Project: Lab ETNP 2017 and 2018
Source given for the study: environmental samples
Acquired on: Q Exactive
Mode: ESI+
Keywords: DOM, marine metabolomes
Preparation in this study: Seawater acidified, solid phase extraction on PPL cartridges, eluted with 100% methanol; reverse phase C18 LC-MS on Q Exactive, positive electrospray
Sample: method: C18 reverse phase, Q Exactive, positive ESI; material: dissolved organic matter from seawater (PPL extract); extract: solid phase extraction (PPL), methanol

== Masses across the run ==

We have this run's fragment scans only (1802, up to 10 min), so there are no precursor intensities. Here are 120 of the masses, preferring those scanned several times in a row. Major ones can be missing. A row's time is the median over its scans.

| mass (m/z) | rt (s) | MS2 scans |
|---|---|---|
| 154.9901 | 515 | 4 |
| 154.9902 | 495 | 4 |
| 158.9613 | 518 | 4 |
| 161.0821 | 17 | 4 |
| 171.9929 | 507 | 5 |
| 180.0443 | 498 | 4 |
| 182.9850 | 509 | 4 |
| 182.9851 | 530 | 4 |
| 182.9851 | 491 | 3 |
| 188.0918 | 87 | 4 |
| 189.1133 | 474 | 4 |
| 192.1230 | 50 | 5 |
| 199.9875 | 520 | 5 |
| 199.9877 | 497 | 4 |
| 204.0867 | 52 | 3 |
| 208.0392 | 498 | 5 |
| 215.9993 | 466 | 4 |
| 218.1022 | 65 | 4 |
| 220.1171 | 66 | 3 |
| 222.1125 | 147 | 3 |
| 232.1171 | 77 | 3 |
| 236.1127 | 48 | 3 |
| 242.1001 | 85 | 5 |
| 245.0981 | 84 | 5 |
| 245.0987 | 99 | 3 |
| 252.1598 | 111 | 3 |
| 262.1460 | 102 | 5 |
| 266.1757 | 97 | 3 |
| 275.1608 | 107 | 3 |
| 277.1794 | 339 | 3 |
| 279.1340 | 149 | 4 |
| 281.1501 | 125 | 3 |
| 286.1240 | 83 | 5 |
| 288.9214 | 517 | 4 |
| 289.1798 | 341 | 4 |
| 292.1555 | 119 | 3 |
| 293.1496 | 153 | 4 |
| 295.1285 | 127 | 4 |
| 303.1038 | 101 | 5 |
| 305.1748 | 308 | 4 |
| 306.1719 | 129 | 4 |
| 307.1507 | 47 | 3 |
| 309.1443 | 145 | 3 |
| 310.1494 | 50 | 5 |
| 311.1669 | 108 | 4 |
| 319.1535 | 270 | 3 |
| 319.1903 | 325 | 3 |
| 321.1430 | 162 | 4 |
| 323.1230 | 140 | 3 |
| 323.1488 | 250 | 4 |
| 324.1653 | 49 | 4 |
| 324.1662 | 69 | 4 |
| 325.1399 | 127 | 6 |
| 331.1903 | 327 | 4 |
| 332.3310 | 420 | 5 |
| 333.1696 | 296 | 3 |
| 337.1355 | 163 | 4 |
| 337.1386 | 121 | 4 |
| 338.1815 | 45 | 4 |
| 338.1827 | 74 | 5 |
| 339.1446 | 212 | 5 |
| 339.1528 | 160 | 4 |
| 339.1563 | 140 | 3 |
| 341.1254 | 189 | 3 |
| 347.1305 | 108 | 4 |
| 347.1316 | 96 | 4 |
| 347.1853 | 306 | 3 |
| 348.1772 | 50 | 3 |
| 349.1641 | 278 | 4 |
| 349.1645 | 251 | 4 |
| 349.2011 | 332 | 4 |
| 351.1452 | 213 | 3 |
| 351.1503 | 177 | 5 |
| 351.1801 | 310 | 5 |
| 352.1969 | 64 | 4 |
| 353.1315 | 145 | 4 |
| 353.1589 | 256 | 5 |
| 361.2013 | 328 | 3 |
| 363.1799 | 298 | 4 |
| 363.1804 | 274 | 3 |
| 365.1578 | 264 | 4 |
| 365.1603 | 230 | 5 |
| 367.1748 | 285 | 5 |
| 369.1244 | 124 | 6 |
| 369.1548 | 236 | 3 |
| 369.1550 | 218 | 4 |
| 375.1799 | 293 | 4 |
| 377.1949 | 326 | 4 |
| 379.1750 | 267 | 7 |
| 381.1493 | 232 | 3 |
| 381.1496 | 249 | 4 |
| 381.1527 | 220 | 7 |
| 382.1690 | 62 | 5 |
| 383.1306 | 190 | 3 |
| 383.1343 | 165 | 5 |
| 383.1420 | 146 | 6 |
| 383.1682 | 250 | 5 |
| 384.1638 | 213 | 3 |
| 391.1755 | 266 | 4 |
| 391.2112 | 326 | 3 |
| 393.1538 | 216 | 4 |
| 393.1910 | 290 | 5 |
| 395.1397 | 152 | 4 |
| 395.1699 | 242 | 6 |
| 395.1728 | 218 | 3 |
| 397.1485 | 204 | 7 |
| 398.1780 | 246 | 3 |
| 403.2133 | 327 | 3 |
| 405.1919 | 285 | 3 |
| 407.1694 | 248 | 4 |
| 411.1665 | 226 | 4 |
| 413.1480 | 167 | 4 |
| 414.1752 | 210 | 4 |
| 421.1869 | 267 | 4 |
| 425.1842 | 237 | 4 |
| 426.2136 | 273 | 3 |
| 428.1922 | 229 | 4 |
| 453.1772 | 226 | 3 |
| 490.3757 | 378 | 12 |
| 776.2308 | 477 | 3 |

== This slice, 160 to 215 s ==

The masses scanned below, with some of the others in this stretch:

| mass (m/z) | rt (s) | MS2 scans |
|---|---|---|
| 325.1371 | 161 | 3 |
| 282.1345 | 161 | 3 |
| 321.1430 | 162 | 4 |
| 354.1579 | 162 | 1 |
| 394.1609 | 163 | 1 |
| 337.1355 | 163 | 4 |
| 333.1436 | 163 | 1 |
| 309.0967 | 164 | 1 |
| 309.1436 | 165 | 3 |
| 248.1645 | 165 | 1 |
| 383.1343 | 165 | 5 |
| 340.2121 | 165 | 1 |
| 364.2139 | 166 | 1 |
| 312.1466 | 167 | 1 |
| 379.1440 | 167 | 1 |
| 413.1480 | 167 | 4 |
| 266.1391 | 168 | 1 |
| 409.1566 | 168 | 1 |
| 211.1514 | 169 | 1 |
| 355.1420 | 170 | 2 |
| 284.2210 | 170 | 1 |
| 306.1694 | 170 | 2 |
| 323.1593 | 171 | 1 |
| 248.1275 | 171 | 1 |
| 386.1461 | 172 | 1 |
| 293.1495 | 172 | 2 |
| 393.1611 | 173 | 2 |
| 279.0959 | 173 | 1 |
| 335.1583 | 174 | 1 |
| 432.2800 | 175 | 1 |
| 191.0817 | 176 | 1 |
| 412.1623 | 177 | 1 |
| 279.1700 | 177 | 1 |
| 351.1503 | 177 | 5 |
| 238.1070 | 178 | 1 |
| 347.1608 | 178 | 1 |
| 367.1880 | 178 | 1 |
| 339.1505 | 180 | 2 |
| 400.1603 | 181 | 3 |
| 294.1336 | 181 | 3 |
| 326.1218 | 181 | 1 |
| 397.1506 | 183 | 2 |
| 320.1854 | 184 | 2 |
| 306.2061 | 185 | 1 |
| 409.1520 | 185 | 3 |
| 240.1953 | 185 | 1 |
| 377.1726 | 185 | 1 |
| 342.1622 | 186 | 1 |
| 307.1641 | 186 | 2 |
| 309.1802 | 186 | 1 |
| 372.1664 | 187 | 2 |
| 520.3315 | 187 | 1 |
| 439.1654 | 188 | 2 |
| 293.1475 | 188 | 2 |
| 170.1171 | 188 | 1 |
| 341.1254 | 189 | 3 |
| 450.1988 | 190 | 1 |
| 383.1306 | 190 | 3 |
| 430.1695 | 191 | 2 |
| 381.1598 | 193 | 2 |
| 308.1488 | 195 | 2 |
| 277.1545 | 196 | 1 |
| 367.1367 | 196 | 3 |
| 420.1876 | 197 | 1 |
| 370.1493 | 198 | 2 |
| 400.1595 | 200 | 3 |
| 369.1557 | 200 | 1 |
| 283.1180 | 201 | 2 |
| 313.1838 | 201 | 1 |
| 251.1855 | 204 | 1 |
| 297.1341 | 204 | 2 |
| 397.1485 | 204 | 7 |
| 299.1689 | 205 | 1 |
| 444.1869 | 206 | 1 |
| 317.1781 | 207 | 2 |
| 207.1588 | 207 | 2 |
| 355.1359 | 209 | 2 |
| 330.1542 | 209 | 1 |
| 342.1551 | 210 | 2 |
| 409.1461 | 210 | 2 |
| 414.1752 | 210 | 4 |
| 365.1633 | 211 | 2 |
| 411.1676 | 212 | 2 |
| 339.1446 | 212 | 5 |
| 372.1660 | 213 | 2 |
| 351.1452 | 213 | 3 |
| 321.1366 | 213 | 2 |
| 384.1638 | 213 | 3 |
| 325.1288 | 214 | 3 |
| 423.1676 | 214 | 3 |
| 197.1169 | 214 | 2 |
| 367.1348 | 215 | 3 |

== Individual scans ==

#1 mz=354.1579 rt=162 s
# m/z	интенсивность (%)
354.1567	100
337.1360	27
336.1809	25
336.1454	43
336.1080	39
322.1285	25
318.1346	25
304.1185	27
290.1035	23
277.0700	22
No annotation.

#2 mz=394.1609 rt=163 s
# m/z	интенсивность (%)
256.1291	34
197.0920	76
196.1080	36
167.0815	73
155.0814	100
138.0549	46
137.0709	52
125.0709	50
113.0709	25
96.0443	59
Ion formula probably C18H24N3O7+. (p = 0.60).
Fragment ions: 96.0443 = C5H6NO+; 113.0709 = C5H9N2O+; 125.0709 = C6H9N2O+; 137.0709 = C7H9N2O+; 138.0549 = C7H8NO2+; 155.0814 = C7H11N2O2+; 167.0815 = C8H11N2O2+; 196.1080 = C9H14N3O2+; 197.0920 = C9H13N2O3+; 256.1291 = C11H18N3O4+

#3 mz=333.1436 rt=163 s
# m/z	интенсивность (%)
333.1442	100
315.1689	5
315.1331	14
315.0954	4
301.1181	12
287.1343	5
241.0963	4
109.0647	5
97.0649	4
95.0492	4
Ion formula probably C17H21N2O5+. A better scan would help confirm this. (p = 0.59).
Fragment ions: 95.0492 = C6H7O+; 97.0649 = C6H9O+; 109.0647 = C7H9O+; 241.0963 = C14H13N2O2+ (loss of C3H8O3); 301.1181 = C16H17N2O4+ (loss of CH4O); 315.1331 = C17H19N2O4+ (loss of H2O); 333.1442 = C17H21N2O5+ precursor

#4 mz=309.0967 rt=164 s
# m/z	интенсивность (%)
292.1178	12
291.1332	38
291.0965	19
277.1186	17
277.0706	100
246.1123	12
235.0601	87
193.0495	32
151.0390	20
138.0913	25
Likely formula C15H16O7 ([M+H]+, ion C15H17O7+). (p = 0.85).
Fragment ions: 151.0390 = C8H7O3+; 193.0495 = C10H9O4+; 235.0601 = C12H11O5+ (loss of C3H6O2); 277.0706 = C14H13O6+ (loss of CH4O)

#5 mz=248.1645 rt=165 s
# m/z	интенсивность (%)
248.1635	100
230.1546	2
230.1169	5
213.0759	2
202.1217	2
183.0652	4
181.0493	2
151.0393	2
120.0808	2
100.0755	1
Ion formula probably C15H22NO2+.

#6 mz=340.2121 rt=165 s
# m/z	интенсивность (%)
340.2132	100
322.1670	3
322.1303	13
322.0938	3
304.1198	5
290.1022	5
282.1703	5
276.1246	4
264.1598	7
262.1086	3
No annotation.

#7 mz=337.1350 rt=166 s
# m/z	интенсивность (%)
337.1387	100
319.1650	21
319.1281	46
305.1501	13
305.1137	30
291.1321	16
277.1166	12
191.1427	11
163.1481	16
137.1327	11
Small ions: 137.1327 C10H17+.

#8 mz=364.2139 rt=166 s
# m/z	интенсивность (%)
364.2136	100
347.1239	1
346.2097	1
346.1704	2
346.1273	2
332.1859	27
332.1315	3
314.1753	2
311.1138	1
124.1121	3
Likely formula C20H29NO5 ([M+H]+, ion C20H30NO5+). (p = 0.80).
Fragment ions: 124.1121 = C8H14N+; 314.1753 = C19H24NO3+; 332.1859 = C19H26NO4+ (loss of CH4O); 364.2136 = C20H30NO5+ precursor

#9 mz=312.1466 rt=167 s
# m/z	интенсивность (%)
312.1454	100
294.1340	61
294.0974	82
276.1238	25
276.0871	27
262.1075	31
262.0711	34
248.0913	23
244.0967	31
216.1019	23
Not annotated.

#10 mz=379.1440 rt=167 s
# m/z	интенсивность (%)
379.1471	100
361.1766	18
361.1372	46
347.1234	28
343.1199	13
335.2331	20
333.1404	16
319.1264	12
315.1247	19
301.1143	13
No confident match or formula.

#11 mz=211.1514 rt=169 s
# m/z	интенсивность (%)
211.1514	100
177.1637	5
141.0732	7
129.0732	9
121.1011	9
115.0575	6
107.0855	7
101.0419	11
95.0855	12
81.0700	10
Composition C13H23S+; not identified further. (p = 0.99).
Fragment ions: 81.0700 = C6H9+; 95.0855 = C7H11+; 101.0419 = C5H9S+; 107.0855 = C8H11+; 115.0575 = C6H11S+ (loss of C7H12); 121.1011 = C9H13+ (loss of C4H10S); 129.0732 = C7H13S+ (loss of C6H10); 141.0732 = C8H13S+ (loss of C5H10); 177.1637 = C13H21+ (loss of H2S); 211.1514 = C13H23S+ precursor

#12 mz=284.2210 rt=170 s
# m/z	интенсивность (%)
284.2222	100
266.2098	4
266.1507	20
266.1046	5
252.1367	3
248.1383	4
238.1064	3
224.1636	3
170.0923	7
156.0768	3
Losses from the precursor: H2O to 266.2098.

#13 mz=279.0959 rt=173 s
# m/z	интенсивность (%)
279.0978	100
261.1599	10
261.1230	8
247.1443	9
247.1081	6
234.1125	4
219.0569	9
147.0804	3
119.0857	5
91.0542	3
Small ions: 119.0857 C9H11+, 91.0542 C7H7+.

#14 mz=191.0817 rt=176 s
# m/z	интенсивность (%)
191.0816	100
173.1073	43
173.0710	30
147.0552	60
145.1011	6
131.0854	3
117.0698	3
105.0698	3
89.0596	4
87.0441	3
Likely formula C10H10N2O2 ([M+H]+, ion C10H11N2O2+). (p = 0.86).
Ranked candidates for C10H10N2O2 [M+H]+: 3-(2-Hydroxyethyl)quinazolin-4(3H)-one, O=c1c2ccccc2ncn1CCO: 0.10; 2-[(1S)-1-hydroxyethyl]-1H-quinazolin-4-one, CC(O)c1nc(O)c2ccccc2n1: 0.05; something else: 0.85
Fragment ions: 87.0441 = C4H7O2+; 105.0698 = C8H9+ (loss of C2H2N2O2); 117.0698 = C9H9+ (loss of CH2N2O2); 147.0552 = C8H7N2O+ (loss of C2H4O); 173.0710 = C10H9N2O+ (loss of H2O); 191.0816 = C10H11N2O2+ precursor

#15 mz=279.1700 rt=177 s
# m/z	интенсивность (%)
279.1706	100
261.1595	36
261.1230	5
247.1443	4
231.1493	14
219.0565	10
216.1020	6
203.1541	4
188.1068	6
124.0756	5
Ion C15H23N2O3+; neutral C15H22N2O3, RDBE 6; structure open.
Fragment ions: 124.0756 = C7H10NO+; 188.1068 = C12H14NO+ (loss of C3H9NO2); 203.1541 = C13H19N2+ (loss of C2H4O3); 216.1020 = C13H14NO2+; 231.1493 = C14H19N2O+ (loss of CH4O2); 247.1443 = C14H19N2O2+ (loss of CH4O); 261.1595 = C15H21N2O2+ (loss of H2O); 279.1706 = C15H23N2O3+ precursor

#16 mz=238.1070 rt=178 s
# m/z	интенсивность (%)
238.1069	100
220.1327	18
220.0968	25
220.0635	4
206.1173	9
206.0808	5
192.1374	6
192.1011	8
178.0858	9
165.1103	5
Composition C12H16NO4+; not identified further. (p = 0.99).
Fragment ions: 178.0858 = C10H12NO2+ (loss of C2H4O2); 192.1011 = C11H14NO2+ (loss of CH2O2); 206.0808 = C11H12NO3+ (loss of CH4O); 220.0968 = C12H14NO3+ (loss of H2O); 238.1069 = C12H16NO4+ precursor

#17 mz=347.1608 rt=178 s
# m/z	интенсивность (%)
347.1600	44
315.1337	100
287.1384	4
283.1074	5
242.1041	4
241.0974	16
Tentatively COc1cc(-c2nc3c(n2O)C(=O)CC(C)(C)C3)cc(OC)c1OC or a related isomer (C18H22N2O5, [M+H]+). (p = 0.51).
Fragment ions: 241.0974 = C14H13N2O2+; 283.1074 = C16H15N2O3+; 287.1384 = C16H19N2O3+ (loss of C2H4O2); 315.1337 = C17H19N2O4+ (loss of CH4O); 347.1600 = C18H23N2O5+ precursor

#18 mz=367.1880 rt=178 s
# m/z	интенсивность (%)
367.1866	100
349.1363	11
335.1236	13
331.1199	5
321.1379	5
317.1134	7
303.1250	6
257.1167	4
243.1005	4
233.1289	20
Unknown.

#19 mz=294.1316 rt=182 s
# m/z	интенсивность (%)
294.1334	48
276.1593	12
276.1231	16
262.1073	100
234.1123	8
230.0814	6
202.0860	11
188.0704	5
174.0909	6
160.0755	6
Likely formula C15H19NO5 ([M+H]+, ion C15H20NO5+). (p = 0.90).
Fragment ions: 160.0755 = C10H10NO+; 174.0909 = C11H12NO+; 188.0704 = C11H10NO2+; 202.0860 = C12H12NO2+ (loss of C3H8O3); 230.0814 = C13H12NO3+; 234.1123 = C13H16NO3+ (loss of C2H4O2); 262.1073 = C14H16NO4+ (loss of CH4O); 276.1231 = C15H18NO4+ (loss of H2O); 294.1334 = C15H20NO5+ precursor

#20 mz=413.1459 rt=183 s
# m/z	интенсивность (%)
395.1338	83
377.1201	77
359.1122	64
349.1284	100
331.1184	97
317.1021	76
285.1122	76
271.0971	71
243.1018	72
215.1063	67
Likely formula C19H24O10 ([M+H]+, ion C19H25O10+). (p = 0.95).
Fragment ions: 215.1063 = C14H15O2+; 243.1018 = C15H15O3+; 271.0971 = C16H15O4+; 285.1122 = C17H17O4+; 317.1021 = C17H17O6+; 331.1184 = C18H19O6+; 349.1284 = C18H21O7+ (loss of CH2O2 + H2O); 359.1122 = C19H19O7+ (loss of 3 H2O); 395.1338 = C19H23O9+ (loss of H2O)

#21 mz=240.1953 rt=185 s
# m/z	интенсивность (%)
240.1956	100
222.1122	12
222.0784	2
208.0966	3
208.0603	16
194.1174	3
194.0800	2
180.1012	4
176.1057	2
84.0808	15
Ion formula probably C14H26NO2+. This spectrum alone may not be enough to confirm it.

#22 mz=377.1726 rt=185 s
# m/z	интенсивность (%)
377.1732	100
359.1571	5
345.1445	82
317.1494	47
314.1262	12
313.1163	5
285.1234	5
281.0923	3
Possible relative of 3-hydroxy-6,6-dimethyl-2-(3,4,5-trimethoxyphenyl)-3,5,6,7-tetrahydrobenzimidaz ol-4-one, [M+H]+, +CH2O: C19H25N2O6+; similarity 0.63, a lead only.

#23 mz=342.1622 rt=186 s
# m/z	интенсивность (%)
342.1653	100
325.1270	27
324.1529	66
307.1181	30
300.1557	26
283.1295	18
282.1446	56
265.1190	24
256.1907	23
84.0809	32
Tentative formulas, best first: C19H24N3OS+, score 0.10. Losses from the precursor: H2O to 324.1529. Small ions: 84.0809 C5H10N+.

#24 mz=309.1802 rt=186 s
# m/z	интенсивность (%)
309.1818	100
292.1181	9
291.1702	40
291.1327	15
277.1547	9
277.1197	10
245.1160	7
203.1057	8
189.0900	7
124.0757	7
Ion formula probably C16H25N2O4+. (p = 0.84).
Fragment ions: 124.0757 = C7H10NO+; 189.0900 = C12H13O2+; 203.1057 = C13H15O2+; 245.1160 = C15H17O3+; 277.1547 = C15H21N2O3+ (loss of CH4O); 291.1702 = C16H23N2O3+ (loss of H2O); 309.1818 = C16H25N2O4+ precursor

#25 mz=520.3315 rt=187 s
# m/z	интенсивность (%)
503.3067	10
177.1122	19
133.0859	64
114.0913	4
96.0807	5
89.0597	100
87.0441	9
Composition C22H50NO12+; not identified further. (p = 0.98).
Fragment ions: 87.0441 = C4H7O2+; 89.0597 = C4H9O2+; 133.0859 = C6H13O3+; 177.1122 = C8H17O4+; 503.3067 = C22H47O12+ (loss of NH3)

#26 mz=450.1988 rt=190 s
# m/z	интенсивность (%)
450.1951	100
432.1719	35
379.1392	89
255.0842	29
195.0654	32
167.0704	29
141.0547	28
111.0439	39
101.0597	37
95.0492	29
Ion formula probably C19H32NO11+. A better scan would help confirm this. (p = 0.71).
Fragment ions: 95.0492 = C6H7O+; 101.0597 = C5H9O2+; 111.0439 = C6H7O2+; 141.0547 = C7H9O3+; 167.0704 = C9H11O3+; 195.0654 = C10H11O4+; 379.1392 = C19H23O8+; 450.1951 = C19H32NO11+ precursor

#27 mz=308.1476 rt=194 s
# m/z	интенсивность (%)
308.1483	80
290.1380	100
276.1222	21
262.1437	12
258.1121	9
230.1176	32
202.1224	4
Composition C16H22NO5+; not identified further. (p = 1.00).
Fragment ions: 202.1224 = C13H16NO+; 230.1176 = C14H16NO2+ (loss of C2H6O3); 258.1121 = C15H16NO3+; 262.1437 = C15H20NO3+ (loss of CH2O2); 276.1222 = C15H18NO4+ (loss of CH4O); 290.1380 = C16H20NO4+ (loss of H2O); 308.1483 = C16H22NO5+ precursor

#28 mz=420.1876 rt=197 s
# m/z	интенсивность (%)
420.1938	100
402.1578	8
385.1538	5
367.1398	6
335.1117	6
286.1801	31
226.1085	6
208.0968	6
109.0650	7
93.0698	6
Small ions: 109.0650 C7H9O+, 93.0698 C7H9+.

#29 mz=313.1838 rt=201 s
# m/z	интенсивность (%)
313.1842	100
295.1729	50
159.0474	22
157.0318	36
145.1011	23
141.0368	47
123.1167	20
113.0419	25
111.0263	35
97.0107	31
Tentative formulas, best first: C17H29O3S+, score 0.77. Under C17H29O3S+: assigned ions: 295.1729 C17H27O2S+, 159.0474 C7H11O2S+, 157.0318 C7H9O2S+, 145.1011 C11H13+, 141.0368 C7H9OS+, 123.1167 C9H15+, 113.0419 C6H9S+, 111.0263 C6H7S+, 97.0107 C5H5S+. Losses from the precursor: H2O to 295.1729.

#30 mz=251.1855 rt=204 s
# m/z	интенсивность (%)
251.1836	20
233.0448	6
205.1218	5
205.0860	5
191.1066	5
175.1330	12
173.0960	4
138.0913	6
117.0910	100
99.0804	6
Likely formula C12H26O5 ([M+H]+, ion C12H27O5+). (p = 0.99). Likely class: Organooxygen compounds.
Fragment ions: 99.0804 = C6H11O+; 117.0910 = C6H13O2+; 175.1330 = C9H19O3+ (loss of C3H8O2); 251.1836 = C12H27O5+ precursor

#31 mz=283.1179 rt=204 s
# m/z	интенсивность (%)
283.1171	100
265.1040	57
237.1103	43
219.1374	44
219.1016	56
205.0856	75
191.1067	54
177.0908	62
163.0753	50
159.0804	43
Composition C14H19O6+; not identified further. (p = 0.99).
Fragment ions: 159.0804 = C11H11O+; 163.0753 = C10H11O2+; 177.0908 = C11H13O2+; 191.1067 = C12H15O2+ (loss of C2H4O4); 205.0856 = C12H13O3+ (loss of C2H6O3); 219.1016 = C13H15O3+ (loss of CH2O2 + H2O); 283.1171 = C14H19O6+ precursor

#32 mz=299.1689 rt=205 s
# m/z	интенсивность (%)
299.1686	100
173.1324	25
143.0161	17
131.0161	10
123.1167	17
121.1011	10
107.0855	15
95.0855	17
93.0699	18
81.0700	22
Small ions: 123.1167 C9H15+, 121.1011 C9H13+, 107.0855 C8H11+, 95.0855 C7H11+, 93.0699 C7H9+, 81.0700 C6H9+.

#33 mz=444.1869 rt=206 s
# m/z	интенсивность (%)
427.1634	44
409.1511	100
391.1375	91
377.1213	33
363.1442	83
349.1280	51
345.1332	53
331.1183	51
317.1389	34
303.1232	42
Likely formula C20H26O10 ([M+NH4]+, ion C20H30NO10+). (p = 0.96).
Fragment ions: 303.1232 = C17H19O5+; 317.1389 = C18H21O5+; 331.1183 = C18H19O6+; 345.1332 = C19H21O6+; 349.1280 = C18H21O7+; 363.1442 = C19H23O7+; 377.1213 = C19H21O8+; 391.1375 = C20H23O8+ (loss of 2 H2O + NH3); 409.1511 = C20H25O9+ (loss of H2O + NH3)

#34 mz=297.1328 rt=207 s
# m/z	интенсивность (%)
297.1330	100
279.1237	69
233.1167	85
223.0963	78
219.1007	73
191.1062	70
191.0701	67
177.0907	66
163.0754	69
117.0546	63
Likely formula C15H20O6 ([M+H]+, ion C15H21O6+). (p = 0.97).
Fragment ions: 117.0546 = C5H9O3+; 163.0754 = C10H11O2+; 177.0907 = C11H13O2+; 191.0701 = C11H11O3+; 191.1062 = C12H15O2+; 219.1007 = C13H15O3+ (loss of C2H6O3); 223.0963 = C12H15O4+ (loss of C3H6O2); 233.1167 = C14H17O3+ (loss of CH2O2 + H2O); 279.1237 = C15H19O5+ (loss of H2O); 297.1330 = C15H21O6+ precursor

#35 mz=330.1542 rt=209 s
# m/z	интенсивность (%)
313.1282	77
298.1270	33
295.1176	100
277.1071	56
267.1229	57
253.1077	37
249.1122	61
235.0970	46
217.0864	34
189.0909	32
Composition C15H24NO7+; not identified further. (p = 1.00).
Fragment ions: 189.0909 = C12H13O2+; 217.0864 = C13H13O3+; 235.0970 = C13H15O4+; 249.1122 = C14H17O4+; 253.1077 = C13H17O5+ (loss of C2H7NO2); 267.1229 = C14H19O5+ (loss of CH5NO2); 277.1071 = C15H17O5+ (loss of 2 H2O + NH3); 295.1176 = C15H19O6+ (loss of H2O + NH3); 298.1270 = C14H20NO6+ (loss of CH4O); 313.1282 = C15H21O7+ (loss of NH3)

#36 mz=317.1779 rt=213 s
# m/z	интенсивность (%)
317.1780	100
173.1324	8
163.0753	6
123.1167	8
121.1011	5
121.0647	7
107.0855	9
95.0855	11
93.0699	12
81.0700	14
Tentative formulas, best first: C16H29O4S+, score 0.44. Small ions: 173.1324 C13H17+, 123.1167 C9H15+, 121.1011 C9H13+, 107.0855 C8H11+, 95.0855 C7H11+, 93.0699 C7H9+, 81.0700 C6H9+.

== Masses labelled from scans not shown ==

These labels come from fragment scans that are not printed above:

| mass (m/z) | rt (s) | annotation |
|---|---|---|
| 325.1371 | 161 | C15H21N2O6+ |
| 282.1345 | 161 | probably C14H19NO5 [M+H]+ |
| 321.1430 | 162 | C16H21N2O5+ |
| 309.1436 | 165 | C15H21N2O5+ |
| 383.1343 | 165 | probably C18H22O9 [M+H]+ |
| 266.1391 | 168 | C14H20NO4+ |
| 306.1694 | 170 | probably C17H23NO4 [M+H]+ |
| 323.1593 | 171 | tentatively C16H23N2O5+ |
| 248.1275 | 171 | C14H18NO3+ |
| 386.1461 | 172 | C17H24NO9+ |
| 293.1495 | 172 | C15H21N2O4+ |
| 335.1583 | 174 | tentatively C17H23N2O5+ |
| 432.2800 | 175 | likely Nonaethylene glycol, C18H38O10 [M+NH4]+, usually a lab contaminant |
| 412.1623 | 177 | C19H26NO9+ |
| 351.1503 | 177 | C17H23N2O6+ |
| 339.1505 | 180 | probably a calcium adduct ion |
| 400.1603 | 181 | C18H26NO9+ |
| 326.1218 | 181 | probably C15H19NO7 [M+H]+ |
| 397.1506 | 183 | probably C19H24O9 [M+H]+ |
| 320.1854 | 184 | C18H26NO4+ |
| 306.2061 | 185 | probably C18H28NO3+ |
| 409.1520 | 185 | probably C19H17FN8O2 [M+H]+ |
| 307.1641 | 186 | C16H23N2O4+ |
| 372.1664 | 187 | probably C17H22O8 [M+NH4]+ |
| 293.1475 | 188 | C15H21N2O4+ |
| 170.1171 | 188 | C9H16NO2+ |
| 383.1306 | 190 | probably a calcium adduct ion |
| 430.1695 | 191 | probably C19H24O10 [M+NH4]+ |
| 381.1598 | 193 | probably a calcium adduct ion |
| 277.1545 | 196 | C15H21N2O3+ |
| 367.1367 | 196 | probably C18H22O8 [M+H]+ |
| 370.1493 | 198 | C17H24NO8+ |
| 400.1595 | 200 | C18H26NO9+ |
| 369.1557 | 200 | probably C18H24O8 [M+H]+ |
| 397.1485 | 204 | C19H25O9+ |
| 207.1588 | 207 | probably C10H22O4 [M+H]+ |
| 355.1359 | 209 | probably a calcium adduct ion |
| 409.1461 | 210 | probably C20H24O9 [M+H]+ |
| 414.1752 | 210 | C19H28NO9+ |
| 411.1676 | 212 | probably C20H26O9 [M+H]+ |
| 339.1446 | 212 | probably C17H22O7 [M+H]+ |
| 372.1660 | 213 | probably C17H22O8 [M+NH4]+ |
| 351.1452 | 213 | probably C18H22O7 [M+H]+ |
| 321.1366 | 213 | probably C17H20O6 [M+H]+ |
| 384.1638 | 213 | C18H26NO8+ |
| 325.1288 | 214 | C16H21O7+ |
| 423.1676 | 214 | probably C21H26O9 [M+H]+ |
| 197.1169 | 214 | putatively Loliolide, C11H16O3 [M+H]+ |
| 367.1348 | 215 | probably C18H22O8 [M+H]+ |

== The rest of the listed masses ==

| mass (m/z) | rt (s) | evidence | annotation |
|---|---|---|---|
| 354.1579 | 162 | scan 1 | not assigned |
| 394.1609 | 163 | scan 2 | tentatively C18H24N3O7+ |
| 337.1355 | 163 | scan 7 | not assigned |
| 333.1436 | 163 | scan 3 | tentatively C17H21N2O5+ |
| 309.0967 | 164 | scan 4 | probably C15H16O7 [M+H]+ |
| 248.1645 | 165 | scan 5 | tentatively C15H22NO2+ |
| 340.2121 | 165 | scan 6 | not assigned |
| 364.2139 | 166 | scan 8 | probably C20H29NO5 [M+H]+ |
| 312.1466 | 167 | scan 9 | not assigned |
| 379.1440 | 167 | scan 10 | not assigned |
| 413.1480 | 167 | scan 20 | probably C19H24O10 [M+H]+ |
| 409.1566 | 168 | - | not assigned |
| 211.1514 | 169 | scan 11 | C13H23S+ |
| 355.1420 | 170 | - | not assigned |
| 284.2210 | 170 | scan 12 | not assigned |
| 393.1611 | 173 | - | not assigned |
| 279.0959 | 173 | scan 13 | not assigned |
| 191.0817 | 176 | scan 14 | probably C10H10N2O2 [M+H]+ |
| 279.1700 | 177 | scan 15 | C15H23N2O3+ |
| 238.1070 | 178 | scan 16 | C12H16NO4+ |
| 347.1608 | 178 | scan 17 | tentatively COc1cc(-c2nc3c(n2O)C(=O)CC(C)(C)C3)cc(OC)c1OC or an isomer, C18H22N2O5 [M+H]+ |
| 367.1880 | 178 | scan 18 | not assigned |
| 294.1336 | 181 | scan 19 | probably C15H19NO5 [M+H]+ |
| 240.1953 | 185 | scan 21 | tentatively C14H26NO2+ |
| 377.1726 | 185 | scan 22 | not assigned |
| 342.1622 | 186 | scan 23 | not assigned |
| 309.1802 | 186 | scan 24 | tentatively C16H25N2O4+ |
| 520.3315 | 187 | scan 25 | C22H50NO12+ |
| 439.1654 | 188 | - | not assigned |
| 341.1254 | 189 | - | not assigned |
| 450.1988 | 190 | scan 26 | tentatively C19H32NO11+ |
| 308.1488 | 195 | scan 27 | C16H22NO5+ |
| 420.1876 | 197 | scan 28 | not assigned |
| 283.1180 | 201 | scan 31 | C14H19O6+ |
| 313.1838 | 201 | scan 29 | not assigned |
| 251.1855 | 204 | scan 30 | probably C12H26O5 [M+H]+ |
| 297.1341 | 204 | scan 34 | probably C15H20O6 [M+H]+ |
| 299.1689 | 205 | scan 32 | not assigned |
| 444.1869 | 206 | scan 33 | probably C20H26O10 [M+NH4]+ |
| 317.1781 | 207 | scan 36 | not assigned |
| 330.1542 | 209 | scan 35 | C15H24NO7+ |
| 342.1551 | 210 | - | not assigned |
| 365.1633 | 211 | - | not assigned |